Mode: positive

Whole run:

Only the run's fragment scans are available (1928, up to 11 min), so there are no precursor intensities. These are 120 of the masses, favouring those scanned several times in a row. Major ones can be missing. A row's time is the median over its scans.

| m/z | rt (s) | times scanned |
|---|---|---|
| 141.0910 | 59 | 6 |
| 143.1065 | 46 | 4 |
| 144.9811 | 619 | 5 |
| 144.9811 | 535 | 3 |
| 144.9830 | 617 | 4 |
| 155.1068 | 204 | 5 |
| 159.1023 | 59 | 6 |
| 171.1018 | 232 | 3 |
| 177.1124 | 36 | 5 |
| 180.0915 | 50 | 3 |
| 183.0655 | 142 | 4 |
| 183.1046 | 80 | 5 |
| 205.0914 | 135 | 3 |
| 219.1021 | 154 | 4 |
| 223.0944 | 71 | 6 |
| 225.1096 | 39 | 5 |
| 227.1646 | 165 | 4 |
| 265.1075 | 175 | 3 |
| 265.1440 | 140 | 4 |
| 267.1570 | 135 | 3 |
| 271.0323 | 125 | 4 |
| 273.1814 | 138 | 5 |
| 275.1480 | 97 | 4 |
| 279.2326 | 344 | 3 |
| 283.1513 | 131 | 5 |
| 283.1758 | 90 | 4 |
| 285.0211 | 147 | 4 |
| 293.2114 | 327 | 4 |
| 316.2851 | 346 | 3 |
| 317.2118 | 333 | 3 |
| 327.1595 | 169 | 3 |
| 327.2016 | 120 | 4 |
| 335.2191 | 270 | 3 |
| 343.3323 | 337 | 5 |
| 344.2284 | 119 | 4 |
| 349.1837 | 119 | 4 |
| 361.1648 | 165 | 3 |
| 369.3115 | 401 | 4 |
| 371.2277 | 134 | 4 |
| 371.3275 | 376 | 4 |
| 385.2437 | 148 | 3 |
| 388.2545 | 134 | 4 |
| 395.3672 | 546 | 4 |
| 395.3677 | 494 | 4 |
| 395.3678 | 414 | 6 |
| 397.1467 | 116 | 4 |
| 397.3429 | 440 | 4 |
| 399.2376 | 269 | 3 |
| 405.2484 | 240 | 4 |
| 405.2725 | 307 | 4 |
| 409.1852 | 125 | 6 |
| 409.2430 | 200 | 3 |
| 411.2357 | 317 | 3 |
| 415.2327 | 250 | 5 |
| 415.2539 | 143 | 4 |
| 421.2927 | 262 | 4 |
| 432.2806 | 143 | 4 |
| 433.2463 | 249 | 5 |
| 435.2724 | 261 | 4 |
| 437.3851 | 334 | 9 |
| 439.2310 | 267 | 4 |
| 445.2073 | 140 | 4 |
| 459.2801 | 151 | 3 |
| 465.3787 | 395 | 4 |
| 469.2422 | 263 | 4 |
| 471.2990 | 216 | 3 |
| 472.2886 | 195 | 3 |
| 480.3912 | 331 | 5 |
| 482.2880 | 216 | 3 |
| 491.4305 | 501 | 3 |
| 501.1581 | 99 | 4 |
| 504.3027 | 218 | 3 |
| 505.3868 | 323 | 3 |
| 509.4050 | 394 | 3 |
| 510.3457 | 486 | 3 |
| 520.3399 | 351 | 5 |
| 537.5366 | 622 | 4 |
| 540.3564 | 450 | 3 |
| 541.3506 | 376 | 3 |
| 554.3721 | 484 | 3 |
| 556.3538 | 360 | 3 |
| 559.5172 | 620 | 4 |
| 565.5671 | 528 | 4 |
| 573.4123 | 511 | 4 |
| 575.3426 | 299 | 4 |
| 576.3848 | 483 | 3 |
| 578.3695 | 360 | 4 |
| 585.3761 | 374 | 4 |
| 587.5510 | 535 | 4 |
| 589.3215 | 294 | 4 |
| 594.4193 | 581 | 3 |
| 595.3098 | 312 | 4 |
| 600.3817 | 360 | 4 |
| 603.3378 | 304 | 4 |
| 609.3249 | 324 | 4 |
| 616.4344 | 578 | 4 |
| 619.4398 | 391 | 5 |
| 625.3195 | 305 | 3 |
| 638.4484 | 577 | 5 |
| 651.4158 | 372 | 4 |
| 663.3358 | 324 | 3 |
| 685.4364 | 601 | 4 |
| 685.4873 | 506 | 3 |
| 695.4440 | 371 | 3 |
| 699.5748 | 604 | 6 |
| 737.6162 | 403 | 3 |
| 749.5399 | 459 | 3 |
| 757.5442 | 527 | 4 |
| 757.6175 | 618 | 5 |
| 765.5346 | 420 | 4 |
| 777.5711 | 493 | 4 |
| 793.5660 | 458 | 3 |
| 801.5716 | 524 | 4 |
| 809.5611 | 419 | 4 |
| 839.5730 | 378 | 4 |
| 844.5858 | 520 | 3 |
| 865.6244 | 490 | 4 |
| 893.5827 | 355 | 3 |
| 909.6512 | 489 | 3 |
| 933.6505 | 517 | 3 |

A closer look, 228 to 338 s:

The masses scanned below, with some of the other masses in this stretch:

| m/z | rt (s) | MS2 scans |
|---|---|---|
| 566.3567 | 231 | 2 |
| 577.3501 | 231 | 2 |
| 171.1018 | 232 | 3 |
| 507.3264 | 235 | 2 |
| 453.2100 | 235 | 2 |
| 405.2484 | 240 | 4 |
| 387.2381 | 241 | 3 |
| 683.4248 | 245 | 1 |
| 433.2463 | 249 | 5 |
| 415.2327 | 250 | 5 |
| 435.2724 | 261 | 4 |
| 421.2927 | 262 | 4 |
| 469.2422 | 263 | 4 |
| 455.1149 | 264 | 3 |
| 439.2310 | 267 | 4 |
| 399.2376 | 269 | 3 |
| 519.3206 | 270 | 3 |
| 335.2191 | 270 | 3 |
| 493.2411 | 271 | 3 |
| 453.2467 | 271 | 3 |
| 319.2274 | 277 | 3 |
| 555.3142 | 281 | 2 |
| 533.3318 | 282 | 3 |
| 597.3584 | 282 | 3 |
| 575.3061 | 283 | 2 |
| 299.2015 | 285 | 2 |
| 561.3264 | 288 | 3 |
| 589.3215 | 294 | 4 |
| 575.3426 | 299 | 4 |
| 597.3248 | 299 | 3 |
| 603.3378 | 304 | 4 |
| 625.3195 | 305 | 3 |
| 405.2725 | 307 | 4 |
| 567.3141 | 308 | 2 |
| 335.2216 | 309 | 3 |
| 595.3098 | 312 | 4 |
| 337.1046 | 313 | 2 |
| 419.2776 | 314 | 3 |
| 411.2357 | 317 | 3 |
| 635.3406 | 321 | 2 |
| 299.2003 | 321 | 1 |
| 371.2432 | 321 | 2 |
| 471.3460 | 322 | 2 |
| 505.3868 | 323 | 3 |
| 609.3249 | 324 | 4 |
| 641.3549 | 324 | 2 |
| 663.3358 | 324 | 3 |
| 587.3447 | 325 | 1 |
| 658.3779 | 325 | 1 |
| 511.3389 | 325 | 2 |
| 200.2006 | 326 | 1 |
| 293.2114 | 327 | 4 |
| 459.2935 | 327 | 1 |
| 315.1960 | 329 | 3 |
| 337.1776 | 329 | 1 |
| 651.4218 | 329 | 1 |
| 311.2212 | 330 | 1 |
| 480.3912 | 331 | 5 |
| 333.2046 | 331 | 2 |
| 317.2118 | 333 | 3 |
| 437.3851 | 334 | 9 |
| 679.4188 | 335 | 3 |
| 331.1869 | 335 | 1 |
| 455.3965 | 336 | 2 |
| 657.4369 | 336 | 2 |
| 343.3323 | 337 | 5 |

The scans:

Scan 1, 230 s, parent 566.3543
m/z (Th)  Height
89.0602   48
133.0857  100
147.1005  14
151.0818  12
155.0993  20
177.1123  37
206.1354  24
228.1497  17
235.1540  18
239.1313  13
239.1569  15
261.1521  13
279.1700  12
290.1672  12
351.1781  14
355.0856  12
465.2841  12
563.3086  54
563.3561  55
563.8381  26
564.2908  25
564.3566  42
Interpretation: Ion formula probably C27H52NO11+. A better scan would help confirm this.

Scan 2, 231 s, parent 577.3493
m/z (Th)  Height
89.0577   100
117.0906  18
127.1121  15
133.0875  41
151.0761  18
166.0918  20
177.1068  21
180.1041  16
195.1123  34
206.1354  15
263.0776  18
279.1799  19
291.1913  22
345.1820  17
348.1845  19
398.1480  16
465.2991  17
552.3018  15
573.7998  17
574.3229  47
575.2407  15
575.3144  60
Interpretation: Small ions: 151.0761 C9H11O2+, 127.1121 C8H15O+. Formula: undetermined. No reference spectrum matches.

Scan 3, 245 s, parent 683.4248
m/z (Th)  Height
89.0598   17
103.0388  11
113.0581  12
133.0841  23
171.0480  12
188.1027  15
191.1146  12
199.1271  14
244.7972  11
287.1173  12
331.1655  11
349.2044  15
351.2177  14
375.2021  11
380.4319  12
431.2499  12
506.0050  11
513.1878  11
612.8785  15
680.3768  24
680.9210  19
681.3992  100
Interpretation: Small ions: 103.0388 C4H7O3+, 89.0598 C4H9O2+. Possible markers: 89.0598 (polyethylene glycol unit). Formula: undetermined. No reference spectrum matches.

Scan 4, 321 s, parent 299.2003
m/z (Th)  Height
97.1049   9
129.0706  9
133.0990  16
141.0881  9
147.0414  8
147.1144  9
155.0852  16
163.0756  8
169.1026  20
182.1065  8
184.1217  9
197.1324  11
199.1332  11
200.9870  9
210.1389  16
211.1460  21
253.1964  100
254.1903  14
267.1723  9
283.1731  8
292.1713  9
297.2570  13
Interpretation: Small ions: 155.0852 C12H11+, 129.0706 C10H9+. Formula: undetermined. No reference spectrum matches.

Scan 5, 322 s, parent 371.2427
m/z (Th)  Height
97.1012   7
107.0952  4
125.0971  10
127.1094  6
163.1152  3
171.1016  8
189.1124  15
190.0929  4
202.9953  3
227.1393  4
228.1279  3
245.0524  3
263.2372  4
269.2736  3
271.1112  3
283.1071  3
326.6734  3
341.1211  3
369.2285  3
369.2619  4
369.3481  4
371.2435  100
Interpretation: Ion formula probably C20H35O6+.

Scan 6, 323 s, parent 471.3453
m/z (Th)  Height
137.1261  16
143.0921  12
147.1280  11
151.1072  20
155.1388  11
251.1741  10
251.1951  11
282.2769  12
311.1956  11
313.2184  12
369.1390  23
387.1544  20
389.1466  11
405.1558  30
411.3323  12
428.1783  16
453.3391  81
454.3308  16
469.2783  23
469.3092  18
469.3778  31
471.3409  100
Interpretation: Small ions: 151.1072 C5H15N2O3+, 143.0921 C5H11N4O+. Formula: undetermined. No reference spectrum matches.

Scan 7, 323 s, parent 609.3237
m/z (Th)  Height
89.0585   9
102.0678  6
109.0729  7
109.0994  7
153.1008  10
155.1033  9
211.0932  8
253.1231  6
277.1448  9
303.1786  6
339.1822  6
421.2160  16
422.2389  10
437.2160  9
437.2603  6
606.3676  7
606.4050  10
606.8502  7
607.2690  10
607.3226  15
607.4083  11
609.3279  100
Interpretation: Ion formula probably C30H50NaO11+. Another ion of the same compound would help confirm this.

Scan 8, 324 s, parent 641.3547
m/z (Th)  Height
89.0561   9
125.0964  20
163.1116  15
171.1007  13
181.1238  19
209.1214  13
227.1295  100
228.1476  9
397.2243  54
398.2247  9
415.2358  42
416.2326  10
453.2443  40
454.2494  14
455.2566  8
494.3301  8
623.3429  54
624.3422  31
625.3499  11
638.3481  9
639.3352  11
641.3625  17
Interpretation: Ion formula probably C33H53O12+. Another ion of the same compound would help confirm this.

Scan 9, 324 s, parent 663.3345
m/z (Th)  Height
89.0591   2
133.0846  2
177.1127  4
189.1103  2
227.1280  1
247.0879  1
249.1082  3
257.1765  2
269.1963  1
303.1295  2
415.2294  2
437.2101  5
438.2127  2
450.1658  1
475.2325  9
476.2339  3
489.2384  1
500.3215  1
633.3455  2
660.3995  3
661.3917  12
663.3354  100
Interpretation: Ion formula probably C33H52NaO12+. A better scan would help confirm this.

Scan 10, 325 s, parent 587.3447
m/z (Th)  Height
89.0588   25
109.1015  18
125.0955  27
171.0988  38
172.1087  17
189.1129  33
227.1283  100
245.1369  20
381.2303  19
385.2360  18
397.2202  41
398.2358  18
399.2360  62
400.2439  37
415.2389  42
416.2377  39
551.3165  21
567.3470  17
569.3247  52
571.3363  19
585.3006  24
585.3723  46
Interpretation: Ion formula probably C30H51O11+. A better scan would help confirm this.

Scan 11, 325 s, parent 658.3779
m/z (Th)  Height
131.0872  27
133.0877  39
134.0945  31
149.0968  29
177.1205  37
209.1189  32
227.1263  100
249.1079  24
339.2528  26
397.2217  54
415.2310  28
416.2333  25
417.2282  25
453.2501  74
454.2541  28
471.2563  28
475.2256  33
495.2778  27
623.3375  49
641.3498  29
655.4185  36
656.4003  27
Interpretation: Ion formula probably C33H56NO12+. A better scan would help confirm this.

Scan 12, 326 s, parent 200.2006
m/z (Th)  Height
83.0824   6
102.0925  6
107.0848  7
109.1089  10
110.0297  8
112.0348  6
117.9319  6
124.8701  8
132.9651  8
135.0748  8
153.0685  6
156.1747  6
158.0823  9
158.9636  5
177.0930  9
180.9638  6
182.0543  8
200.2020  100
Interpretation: Ion formula probably C12H26NO+.

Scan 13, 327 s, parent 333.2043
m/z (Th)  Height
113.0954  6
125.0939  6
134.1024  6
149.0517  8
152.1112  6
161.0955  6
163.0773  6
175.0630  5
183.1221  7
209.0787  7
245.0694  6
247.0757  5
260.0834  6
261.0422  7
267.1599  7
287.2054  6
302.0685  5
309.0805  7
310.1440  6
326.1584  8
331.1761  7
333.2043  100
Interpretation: Ion formula probably C20H29O4+. A better scan would help confirm this.

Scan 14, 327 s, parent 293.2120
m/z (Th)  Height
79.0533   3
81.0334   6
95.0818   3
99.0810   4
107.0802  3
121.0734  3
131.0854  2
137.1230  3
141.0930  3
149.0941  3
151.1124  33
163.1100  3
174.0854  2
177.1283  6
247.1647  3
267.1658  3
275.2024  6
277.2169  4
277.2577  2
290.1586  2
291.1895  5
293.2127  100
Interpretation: Ion formula probably C18H29O3+. Estimated probability 0.57.
Peak assignments: 79.0533 = C6H7+ | 81.0334 = C5H5O+ | 99.0810 = C6H11O+ (C12H18O2 lost) | 131.0854 = C10H11+ (C8H18O3 lost) | 151.1124 = C10H15O+ (C8H14O2 lost) | 177.1283 = C12H17O+ (C6H12O2 lost) | 293.2127 = C18H29O3+ precursor
Possible structures for C18H28O3 [M+H]+ (probability): Mueggelone, CCC=CCC1OC1C=CC1CCCCCCCC(=O)O1 (8%) | 12,13(S)-EOTrE, CCC=CCC1OC1=CC=CCCCCCCCC(=O)O (7%) | other (85%)

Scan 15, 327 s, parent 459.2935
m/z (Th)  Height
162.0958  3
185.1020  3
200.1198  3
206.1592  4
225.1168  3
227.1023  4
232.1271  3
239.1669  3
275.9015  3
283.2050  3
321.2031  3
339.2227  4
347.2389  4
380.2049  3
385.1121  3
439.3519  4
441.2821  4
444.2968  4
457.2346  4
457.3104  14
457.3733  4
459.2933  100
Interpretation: Losses from the precursor: H2O to 441.2821. Formula: undetermined. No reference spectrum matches.

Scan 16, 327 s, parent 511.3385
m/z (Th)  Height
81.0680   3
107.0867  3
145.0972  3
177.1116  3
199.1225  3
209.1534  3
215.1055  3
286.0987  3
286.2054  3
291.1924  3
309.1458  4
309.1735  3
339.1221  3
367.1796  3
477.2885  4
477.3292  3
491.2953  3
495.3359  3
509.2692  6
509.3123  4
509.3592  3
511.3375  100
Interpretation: Ion formula probably C30H48NaO5+. A better scan would help confirm this.

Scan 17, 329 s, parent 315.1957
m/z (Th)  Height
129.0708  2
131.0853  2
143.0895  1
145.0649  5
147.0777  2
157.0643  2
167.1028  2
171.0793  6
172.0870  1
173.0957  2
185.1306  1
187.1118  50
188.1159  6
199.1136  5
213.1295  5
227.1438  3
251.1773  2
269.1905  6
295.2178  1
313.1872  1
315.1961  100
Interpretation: [M+H]+ of 1,4a-dimethyl-9-oxo-7-propan-2-yl-3,4,10,10a-tetrahydro-2H-phenanthrene-1-carboxylic acid (C20H26O3); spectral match. CC(C)c1ccc2c(c1)C(=O)CC1C(C)(C(=O)O)CCCC21C.
Peak assignments: 129.0708 = C10H9+ (C10H18O3 lost) | 131.0853 = C10H11+ (C10H16O3 lost) | 145.0649 = C10H9O+ (C10H18O2 lost) | 157.0643 = C11H9O+ (C9H18O2 lost) | 173.0957 = C12H13O+ (C8H14O2 lost) | 187.1118 = C13H15O+ (C7H12O2 lost) | 227.1438 = C16H19O+ (C4H8O2 lost) | 269.1905 = C19H25O+ (CH2O2 lost) | 315.1961 = C20H27O3+ precursor

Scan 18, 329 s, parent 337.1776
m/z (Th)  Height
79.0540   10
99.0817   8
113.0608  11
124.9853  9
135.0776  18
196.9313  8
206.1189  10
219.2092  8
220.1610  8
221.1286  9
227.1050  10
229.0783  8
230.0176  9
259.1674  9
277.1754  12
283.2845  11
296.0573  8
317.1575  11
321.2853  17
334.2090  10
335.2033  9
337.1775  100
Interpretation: Comes out with scan 17, and the two masses fit one molecule, C20H26O3, as [M+H]+ there and [M+Na]+ here. The ion is then C20H26NaO3+.

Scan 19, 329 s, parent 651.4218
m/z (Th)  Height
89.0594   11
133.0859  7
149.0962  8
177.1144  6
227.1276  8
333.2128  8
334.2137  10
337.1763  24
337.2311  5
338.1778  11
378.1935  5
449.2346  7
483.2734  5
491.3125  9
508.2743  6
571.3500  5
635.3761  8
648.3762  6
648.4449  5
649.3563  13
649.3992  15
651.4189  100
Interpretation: Small ions: 149.0962 C10H13O+, 133.0859 C6H13O3+, 89.0594 C4H9O2+. Possible markers: 133.0859 (polyethylene glycol unit), 89.0594 (polyethylene glycol unit). Formula: undetermined. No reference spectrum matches.

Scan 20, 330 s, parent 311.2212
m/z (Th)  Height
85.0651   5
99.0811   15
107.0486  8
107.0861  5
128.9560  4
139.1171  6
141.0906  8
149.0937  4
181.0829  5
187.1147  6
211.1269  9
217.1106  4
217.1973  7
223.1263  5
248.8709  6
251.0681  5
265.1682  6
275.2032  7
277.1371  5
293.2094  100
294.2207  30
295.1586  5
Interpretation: Likely formula C18H30O4 ([M+H]+, ion C18H31O4+).

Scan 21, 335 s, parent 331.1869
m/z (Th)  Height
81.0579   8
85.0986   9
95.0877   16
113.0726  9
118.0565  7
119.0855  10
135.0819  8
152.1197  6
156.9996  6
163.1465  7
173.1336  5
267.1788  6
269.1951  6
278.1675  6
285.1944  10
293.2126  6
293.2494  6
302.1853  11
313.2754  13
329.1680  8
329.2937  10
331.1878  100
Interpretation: Ion formula probably C18H28NaO4+. A better scan would help confirm this.

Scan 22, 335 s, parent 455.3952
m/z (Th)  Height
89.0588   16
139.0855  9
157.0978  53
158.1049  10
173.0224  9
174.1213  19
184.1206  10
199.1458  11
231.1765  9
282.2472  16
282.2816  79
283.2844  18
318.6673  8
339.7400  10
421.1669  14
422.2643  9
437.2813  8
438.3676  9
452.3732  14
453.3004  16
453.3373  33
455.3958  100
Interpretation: Losses from the precursor: NH3 to 438.3676. Formula: undetermined. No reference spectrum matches.

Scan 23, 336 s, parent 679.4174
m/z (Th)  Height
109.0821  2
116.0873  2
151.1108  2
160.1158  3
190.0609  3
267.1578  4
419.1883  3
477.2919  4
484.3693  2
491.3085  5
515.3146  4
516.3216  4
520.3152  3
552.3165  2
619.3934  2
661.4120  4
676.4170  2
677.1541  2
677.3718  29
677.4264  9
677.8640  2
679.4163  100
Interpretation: Ion formula probably C39H60NaO8+. A better scan would help confirm this.

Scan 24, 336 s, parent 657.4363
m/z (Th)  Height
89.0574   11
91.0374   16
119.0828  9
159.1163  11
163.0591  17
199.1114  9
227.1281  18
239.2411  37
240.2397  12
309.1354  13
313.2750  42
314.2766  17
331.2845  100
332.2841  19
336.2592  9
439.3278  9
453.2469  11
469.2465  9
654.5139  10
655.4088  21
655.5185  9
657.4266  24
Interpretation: Ion formula probably C39H61O8+. Another ion of the same compound would help confirm this. Estimated probability 0.68.
Peak assignments: 159.1163 = C12H15+ | 199.1114 = C14H15O+ | 227.1281 = C12H19O4+ | 313.2750 = C19H37O3+ | 331.2845 = C19H39O4+ | 439.3278 = C22H47O8+ | 453.2469 = C24H37O8+

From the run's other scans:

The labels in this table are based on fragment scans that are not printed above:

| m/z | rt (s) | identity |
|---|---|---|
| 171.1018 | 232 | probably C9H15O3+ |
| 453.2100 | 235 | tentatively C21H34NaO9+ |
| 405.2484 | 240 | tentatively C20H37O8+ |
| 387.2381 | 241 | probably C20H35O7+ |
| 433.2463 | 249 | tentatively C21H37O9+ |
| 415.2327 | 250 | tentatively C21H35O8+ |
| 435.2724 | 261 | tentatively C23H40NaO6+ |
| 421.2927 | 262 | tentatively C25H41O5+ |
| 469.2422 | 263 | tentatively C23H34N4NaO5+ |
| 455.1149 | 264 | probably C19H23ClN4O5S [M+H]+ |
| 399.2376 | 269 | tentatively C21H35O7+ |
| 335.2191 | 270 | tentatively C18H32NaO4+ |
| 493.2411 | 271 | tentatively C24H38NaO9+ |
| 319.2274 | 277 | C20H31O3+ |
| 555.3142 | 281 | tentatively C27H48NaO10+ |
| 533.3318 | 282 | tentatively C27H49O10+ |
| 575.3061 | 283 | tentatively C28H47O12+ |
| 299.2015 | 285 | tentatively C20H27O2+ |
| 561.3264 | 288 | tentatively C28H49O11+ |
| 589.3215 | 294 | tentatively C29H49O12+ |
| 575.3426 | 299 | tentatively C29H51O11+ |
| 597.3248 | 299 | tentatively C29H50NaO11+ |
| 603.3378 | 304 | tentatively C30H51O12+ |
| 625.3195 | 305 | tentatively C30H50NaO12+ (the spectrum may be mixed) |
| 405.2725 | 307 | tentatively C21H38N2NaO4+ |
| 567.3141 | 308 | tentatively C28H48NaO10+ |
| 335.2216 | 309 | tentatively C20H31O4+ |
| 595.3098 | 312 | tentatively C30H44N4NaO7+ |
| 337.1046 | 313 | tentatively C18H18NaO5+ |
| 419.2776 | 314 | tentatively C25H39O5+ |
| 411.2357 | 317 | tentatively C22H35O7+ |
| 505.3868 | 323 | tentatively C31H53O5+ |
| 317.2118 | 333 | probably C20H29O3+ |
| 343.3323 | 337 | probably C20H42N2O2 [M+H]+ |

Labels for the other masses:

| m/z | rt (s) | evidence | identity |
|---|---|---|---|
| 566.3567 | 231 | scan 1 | tentatively C27H52NO11+, in a PEG-type series, so probably a contaminant |
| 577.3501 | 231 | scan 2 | no label |
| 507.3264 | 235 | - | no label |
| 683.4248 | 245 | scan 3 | no label |
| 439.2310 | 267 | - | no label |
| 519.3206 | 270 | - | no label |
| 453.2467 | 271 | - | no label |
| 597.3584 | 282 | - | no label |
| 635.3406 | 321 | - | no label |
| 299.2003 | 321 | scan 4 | no label |
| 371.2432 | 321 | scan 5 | tentatively C20H35O6+ |
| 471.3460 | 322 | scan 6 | no label |
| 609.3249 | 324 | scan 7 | tentatively C30H50NaO11+ |
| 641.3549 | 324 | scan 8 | tentatively C33H53O12+ |
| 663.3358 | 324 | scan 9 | tentatively C33H52NaO12+ |
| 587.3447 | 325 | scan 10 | tentatively C30H51O11+ |
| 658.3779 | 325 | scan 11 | tentatively C33H56NO12+ |
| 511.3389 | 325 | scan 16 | tentatively C30H48NaO5+ |
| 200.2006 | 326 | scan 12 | tentatively C12H26NO+ |
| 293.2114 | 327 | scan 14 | tentatively C18H29O3+ |
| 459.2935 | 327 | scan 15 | no label |
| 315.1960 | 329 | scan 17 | putatively 1,4a-dimethyl-9-oxo-7-propan-2-yl-3,4,10,10a-tetrahydro-2H-phenanthrene-1-carboxylic acid, C20H26O3 [M+H]+ |
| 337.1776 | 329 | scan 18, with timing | probably [M+Na]+ of the molecule that gives 315.1960 (C20H26O3) |
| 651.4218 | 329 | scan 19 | no label |
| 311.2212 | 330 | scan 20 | probably C18H30O4 [M+H]+ |
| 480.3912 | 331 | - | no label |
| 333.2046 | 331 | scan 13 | tentatively C20H29O4+ |
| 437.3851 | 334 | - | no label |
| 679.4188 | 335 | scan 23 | tentatively C39H60NaO8+ |
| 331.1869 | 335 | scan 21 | tentatively C18H28NaO4+ |
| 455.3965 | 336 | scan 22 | no label |
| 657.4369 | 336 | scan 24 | tentatively C39H61O8+ |

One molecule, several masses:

- At 329 s, 2 masses probably come from one molecule, putatively 1,4a-dimethyl-9-oxo-7-propan-2-yl-3,4,10,10a-tetrahydro-2H-phenanthrene-1-carboxylic acid (C20H26O3): 315.1960 [M+H]+ and 337.1776 [M+Na]+.